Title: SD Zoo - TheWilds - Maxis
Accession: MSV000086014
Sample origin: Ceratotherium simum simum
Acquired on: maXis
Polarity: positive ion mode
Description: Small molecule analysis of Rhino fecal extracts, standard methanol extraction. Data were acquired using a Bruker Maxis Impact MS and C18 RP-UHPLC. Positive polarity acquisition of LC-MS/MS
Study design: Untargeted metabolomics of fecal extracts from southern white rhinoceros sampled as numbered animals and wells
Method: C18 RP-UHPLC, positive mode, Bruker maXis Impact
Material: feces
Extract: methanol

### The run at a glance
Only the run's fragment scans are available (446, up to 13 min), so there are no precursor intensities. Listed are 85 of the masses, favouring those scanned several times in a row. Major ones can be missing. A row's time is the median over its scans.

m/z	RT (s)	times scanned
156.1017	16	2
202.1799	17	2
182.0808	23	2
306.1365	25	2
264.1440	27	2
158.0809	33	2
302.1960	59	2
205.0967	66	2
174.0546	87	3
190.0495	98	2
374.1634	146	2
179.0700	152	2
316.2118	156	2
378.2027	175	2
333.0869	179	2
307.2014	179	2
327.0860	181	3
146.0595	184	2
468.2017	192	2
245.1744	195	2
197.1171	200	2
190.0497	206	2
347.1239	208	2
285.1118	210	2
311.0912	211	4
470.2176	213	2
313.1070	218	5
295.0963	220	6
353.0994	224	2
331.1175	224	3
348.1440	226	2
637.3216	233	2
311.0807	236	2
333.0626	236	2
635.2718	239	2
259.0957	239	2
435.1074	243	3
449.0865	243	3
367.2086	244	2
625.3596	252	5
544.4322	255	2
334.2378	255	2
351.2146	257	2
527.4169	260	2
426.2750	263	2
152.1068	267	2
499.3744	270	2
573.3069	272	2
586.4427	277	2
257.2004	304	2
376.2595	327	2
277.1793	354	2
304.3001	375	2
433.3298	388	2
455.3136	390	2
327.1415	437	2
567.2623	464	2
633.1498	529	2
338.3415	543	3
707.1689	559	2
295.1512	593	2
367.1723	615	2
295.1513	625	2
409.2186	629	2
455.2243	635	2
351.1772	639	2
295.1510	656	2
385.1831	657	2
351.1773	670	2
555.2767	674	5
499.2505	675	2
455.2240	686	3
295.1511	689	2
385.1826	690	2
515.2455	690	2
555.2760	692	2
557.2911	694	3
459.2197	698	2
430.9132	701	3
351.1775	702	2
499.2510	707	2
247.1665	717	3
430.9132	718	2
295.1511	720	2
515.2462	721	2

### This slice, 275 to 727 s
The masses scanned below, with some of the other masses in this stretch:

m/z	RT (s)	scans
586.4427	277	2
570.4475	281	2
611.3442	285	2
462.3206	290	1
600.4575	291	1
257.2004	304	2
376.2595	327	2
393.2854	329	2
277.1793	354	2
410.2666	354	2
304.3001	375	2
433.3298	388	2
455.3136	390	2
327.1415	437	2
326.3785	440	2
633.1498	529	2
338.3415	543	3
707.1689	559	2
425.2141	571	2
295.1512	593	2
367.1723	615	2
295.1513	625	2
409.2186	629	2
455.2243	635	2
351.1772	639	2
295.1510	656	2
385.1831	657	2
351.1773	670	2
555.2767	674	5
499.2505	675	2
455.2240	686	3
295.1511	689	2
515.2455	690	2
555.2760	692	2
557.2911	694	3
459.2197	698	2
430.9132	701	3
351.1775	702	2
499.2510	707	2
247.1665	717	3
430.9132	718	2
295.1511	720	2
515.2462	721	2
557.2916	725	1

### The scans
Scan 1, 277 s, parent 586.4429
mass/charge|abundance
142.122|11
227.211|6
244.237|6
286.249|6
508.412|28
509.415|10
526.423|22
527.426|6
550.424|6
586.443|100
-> Formula candidates: C31H60N3O7+, score 0.32. Neutral losses: C2H4O2 to 526.423.

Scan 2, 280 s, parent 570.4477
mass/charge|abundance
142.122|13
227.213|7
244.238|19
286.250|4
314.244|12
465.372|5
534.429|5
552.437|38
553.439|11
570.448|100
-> Tentative composition C31H60N3O6+. Estimated probability 0.51.
Peaks:
- 142.122: C8H16NO+
- 244.238: C13H30N3O+
- 286.250: C15H32N3O2+
- 314.244: C16H32N3O3+
- 465.372: C30H47N3O+•
- 552.437: C31H58N3O5+ (H2O lost)
- 570.448: precursor

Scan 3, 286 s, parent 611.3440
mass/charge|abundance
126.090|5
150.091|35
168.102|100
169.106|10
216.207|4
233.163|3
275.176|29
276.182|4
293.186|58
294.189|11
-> Tentative composition C33H47N4O7+. Estimated probability 0.82. Class: Tetrapyrroles and derivatives. A better scan would help confirm this.
Peaks:
- 126.090: C7H12NO+
- 150.091: C9H12NO+
- 168.102: C9H14NO2+
- 275.176: C16H23N2O2+
- 293.186: C16H25N2O3+

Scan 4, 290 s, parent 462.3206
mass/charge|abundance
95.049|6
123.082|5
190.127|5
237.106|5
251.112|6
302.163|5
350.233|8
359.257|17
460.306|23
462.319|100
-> Tentative composition C27H44NO5+. A better scan would help confirm this.

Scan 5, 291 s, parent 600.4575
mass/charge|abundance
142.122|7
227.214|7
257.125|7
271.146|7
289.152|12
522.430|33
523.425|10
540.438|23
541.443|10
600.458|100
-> Formula candidates: C32H62N3O7+, score 0.38. Neutral losses: C2H4O2 to 540.438.

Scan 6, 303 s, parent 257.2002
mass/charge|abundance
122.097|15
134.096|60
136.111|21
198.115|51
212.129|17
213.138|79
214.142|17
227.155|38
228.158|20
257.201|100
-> Tentatively CCC1=C(C)C(=Cc2[nH]c(C)c(CC)c2C)N=C1C or a related isomer (C17H24N2, [M+H]+). Estimated probability 0.52.
Peaks:
- 122.097: C8H12N+
- 134.096: C9H12N+
- 213.138: C14H17N2+ (C3H8 lost)
- 227.155: C15H19N2+ (C2H6 lost)
- 257.201: precursor
Chance of each structure for C17H24N2 [M+H]+:
- CCC1=C(C)C(=Cc2[nH]c(C)c(CC)c2C)N=C1C, p=31%
- CCC1=C(C)C(C)=NC1=Cc1[nH]c(C)c(CC)c1C, p=14%
- CCC1=C(CC)C(=Cc2[nH]cc(CC)c2CC)N=C1, p=6%
- CCC1=C(C)C(C)=NC1=Cc1[nH]c(C)c(C)c1CC, p=4%
- not listed, p=45%

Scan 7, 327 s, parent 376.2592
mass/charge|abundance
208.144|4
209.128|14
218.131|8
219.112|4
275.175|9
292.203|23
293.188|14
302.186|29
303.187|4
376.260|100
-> [M+H]+ of C21H33N3O3, probably CC(C)(C)C(=O)Nc1cc(NC(=O)C(C)(C)C)cc(NC(=O)C(C)(C)C)c1. Estimated probability 0.70. Class: Benzene and substituted derivatives.
Peaks:
- 208.144: C11H18N3O+
- 209.128: C11H17N2O2+
- 218.131: C14H18O2+•
- 219.112: C12H15N2O2+
- 275.175: C16H23N2O2+ (*c1cc(NC(=O)C(C)(C)C)cc(NC(=O)C(C)(C)C)c1)
- 292.203: C18H28O3+•
- 293.188: C19H23N3+•
- 302.186: C17H24N3O2+ (C4H10O lost)
- 376.260: precursor
Chance of each structure for C21H33N3O3 [M+H]+:
- CC(C)(C)C(=O)Nc1cc(NC(=O)C(C)(C)C)cc(NC(=O)C(C)(C)C)c1, p=70%
- not listed, p=30%

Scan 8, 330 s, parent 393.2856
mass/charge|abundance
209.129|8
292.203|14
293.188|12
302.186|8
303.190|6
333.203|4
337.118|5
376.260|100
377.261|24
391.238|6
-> Elutes with scan 7, and the two masses fit one molecule, C21H33N3O3, as [M+H]+ there and [M+NH4]+ here. Tentatively CC(C)(C)C(=O)Nc1cc(NC(=O)C(C)(C)C)cc(NC(=O)C(C)(C)C)c1 (C21H33N3O3, [M+NH4]+). Estimated probability 0.66. Class: Benzene and substituted derivatives.
Peaks:
- 209.129: C11H17N2O2+
- 292.203: C18H28O3+•
- 293.188: C19H23N3+•
- 376.260: C21H34N3O3+ (NH3 lost)
Chance of each structure for C21H33N3O3 [M+NH4]+:
- CC(C)(C)C(=O)Nc1cc(NC(=O)C(C)(C)C)cc(NC(=O)C(C)(C)C)c1, p=66%
- N-[3,5-bis(2-methylbutanoylamino)phenyl]-2-methylbutanamide, CCC(C)C(=O)Nc1cc(NC(=O)C(C)CC)cc(NC(=O)C(C)CC)c1, p=5%
- not listed, p=29%

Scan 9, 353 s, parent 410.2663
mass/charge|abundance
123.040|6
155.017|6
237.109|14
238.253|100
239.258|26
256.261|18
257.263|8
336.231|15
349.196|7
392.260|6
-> Likely formula C19H40NO6P ([M+H]+, ion C19H41NO6P+). A better scan would help confirm this. Estimated probability 0.75.
Peaks:
- 238.253: C16H32N+
- 336.231: C16H35NO4P+ (C3H6O2 lost)

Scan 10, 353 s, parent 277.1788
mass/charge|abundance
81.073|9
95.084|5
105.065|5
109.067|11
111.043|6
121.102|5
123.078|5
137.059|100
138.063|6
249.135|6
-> Tentative composition C17H25O3+. This ion alone may not settle the call. Estimated probability 0.69.
Peaks:
- 111.043: C6H7O2+
- 121.102: C9H13+
- 137.059: C8H9O2+

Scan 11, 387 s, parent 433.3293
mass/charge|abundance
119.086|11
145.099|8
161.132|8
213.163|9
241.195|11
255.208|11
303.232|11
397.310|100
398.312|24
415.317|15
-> Composition C27H45O4+; not identified further. Estimated probability 0.95. Class: Steroids and steroid derivatives. A better scan would help confirm this.
Peaks:
- 119.086: C9H11+
- 161.132: C12H17+
- 213.163: C16H21+
- 241.195: C18H25+
- 303.232: C20H31O2+
- 397.310: C27H41O2+ (2 H2O lost)
Chance of each structure:
- 3beta,4beta-dihydroxycholest-5-en-26-oate, CC(CCCC(C)C1CCC2C3CC=C4C(O)C(O)CCC4(C)C3CCC12C)C(=O)O as [M+H]+, p=4%
- trihydroxycholestanoic acid, CC(CCCC(C)C1CCC2C3C(O)CC4CC(O)CCC4(C)C3CC(O)C12C)C(=O)O as [M+H-H2O]+, p=4%
- CC(CCCC(C)C1CC(O)C2C3C(O)CC4CC(O)CCC4(C)C3CCC12C)C(=O)O as [M+H-H2O]+, p=3%
- CC(CCCC(C)C1C(O)CC2C3C(O)CC4CC(O)CCC4(C)C3CCC21C)C(=O)O as [M+H-H2O]+, p=3%
- not listed, p=86%

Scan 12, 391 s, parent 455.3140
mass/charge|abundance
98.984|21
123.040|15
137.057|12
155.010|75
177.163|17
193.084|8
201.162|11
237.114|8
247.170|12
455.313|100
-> Tentative composition C27H44NaO4+. A better scan would help confirm this. Estimated probability 0.71.
Peaks:
- 137.057: C6H10NaO2+
- 177.163: C13H21+
- 193.084: C9H14NaO3+
- 247.170: C16H23O2+
- 455.313: precursor
Chance of each structure for C27H44O4 [M+Na]+:
- Calcitetrol, C=C1C(=CC=C2CCCC3(C)C2CCC3C(C)CCC(O)C(C)(C)O)CC(O)CC1O, p=14%
- not listed, p=86%

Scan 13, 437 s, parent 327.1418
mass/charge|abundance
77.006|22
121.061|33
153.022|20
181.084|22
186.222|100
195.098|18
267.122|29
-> Neutral losses: C2H4O2 to 267.122, C6H10O4 to 181.084.

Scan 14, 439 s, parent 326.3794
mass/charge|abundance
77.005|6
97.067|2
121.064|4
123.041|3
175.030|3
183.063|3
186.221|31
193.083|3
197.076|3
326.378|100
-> Tentatively Didecyl-dimethylammonium, CCCCCCCCCC[N+](C)(C)CCCCCCCCCC or a related isomer (C22H48N, [M]+). Estimated probability 0.61.
Peaks:
- 186.221: C12H28N+
- 326.378: precursor

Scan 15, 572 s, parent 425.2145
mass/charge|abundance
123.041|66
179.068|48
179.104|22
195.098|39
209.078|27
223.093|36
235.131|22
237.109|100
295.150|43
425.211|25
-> Likely formula C20H34O8 ([M+Na]+, ion C20H34NaO8+). Estimated probability 0.90.
Peaks:
- 179.068: C8H12NaO3+
- 179.104: C9H16NaO2+
- 195.098: C9H16NaO3+
- 209.078: C9H14NaO4+
- 223.093: C10H16NaO4+
- 237.109: C11H18NaO4+
- 295.150: C14H24NaO5+
- 425.211: precursor

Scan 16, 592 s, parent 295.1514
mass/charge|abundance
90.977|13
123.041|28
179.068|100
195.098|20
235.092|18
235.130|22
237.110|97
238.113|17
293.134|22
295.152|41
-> Likely formula C14H24O5 ([M+Na]+, ion C14H24NaO5+). A better scan would help confirm this. Estimated probability 0.76.
Peaks:
- 179.068: C8H12NaO3+
- 195.098: C9H16NaO3+
- 235.130: C12H20NaO3+ (C2H4O2 lost)
- 237.110: C11H18NaO4+ (C3H6O lost)
- 295.152: precursor
Chance of each structure for C14H24O5 [M+Na]+:
- CC(CC1COC(C)(C)O1)C1OC(C)(C)OC1C=O, p=8%
- CC=CC1OC(C)(C)OC1C(O)C1COC(C)(C)O1, p=4%
- not listed, p=88%

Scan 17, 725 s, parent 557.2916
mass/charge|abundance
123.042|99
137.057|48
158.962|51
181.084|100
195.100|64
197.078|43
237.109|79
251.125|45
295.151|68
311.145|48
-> Formula candidates: C26H46NaO11+, score 0.11.

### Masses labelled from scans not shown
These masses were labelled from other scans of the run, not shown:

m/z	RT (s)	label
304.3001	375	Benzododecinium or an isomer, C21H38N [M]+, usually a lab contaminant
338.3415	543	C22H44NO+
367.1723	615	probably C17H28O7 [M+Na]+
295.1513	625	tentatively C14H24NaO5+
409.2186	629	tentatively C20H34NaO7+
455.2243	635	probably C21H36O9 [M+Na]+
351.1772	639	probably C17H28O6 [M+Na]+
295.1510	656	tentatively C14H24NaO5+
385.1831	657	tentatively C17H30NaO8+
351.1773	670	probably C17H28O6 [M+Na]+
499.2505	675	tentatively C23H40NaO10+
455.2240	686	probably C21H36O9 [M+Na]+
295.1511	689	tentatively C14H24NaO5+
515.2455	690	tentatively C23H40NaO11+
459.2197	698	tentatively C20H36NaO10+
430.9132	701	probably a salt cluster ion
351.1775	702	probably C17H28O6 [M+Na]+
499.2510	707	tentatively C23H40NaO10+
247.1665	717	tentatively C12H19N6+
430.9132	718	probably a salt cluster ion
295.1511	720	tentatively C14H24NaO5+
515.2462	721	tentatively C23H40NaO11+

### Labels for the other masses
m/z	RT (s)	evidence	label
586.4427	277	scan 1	unassigned
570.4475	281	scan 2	tentatively C31H60N3O6+
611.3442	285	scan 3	tentatively C33H47N4O7+
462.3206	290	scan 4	tentatively C27H44NO5+
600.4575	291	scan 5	unassigned
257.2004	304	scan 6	tentatively CCC1=C(C)C(=Cc2[nH]c(C)c(CC)c2C)N=C1C or an isomer, C17H24N2 [M+H]+
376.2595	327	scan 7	likely CC(C)(C)C(=O)Nc1cc(NC(=O)C(C)(C)C)cc(NC(=O)C(C)(C)C)c1, C21H33N3O3 [M+H]+, usually a lab contaminant
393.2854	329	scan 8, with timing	probably [M+NH4]+ of the molecule that gives 376.2595 (C21H33N3O3), usually a lab contaminant
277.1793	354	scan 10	tentatively C17H25O3+
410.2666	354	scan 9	probably C19H40NO6P [M+H]+
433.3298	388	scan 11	probably C27H45O4+
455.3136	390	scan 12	tentatively C27H44NaO4+
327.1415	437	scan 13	unassigned
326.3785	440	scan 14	tentatively Didecyl-dimethylammonium or an isomer, C22H48N [M]+, usually a lab contaminant
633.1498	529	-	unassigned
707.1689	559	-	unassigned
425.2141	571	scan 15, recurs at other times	probably C20H34O8 [M+Na]+ (perhaps background, or a peak's tail)
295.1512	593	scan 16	probably C14H24O5 [M+Na]+
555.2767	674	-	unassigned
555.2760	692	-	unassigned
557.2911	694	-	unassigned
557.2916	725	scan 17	unassigned

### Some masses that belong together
- At 327 s, 2 masses probably come from one molecule, likely CC(C)(C)C(=O)Nc1cc(NC(=O)C(C)(C)C)cc(NC(=O)C(C)(C)C)c1 (C21H33N3O3), usually a lab contaminant: 376.2595 [M+H]+ and 393.2854 [M+NH4]+.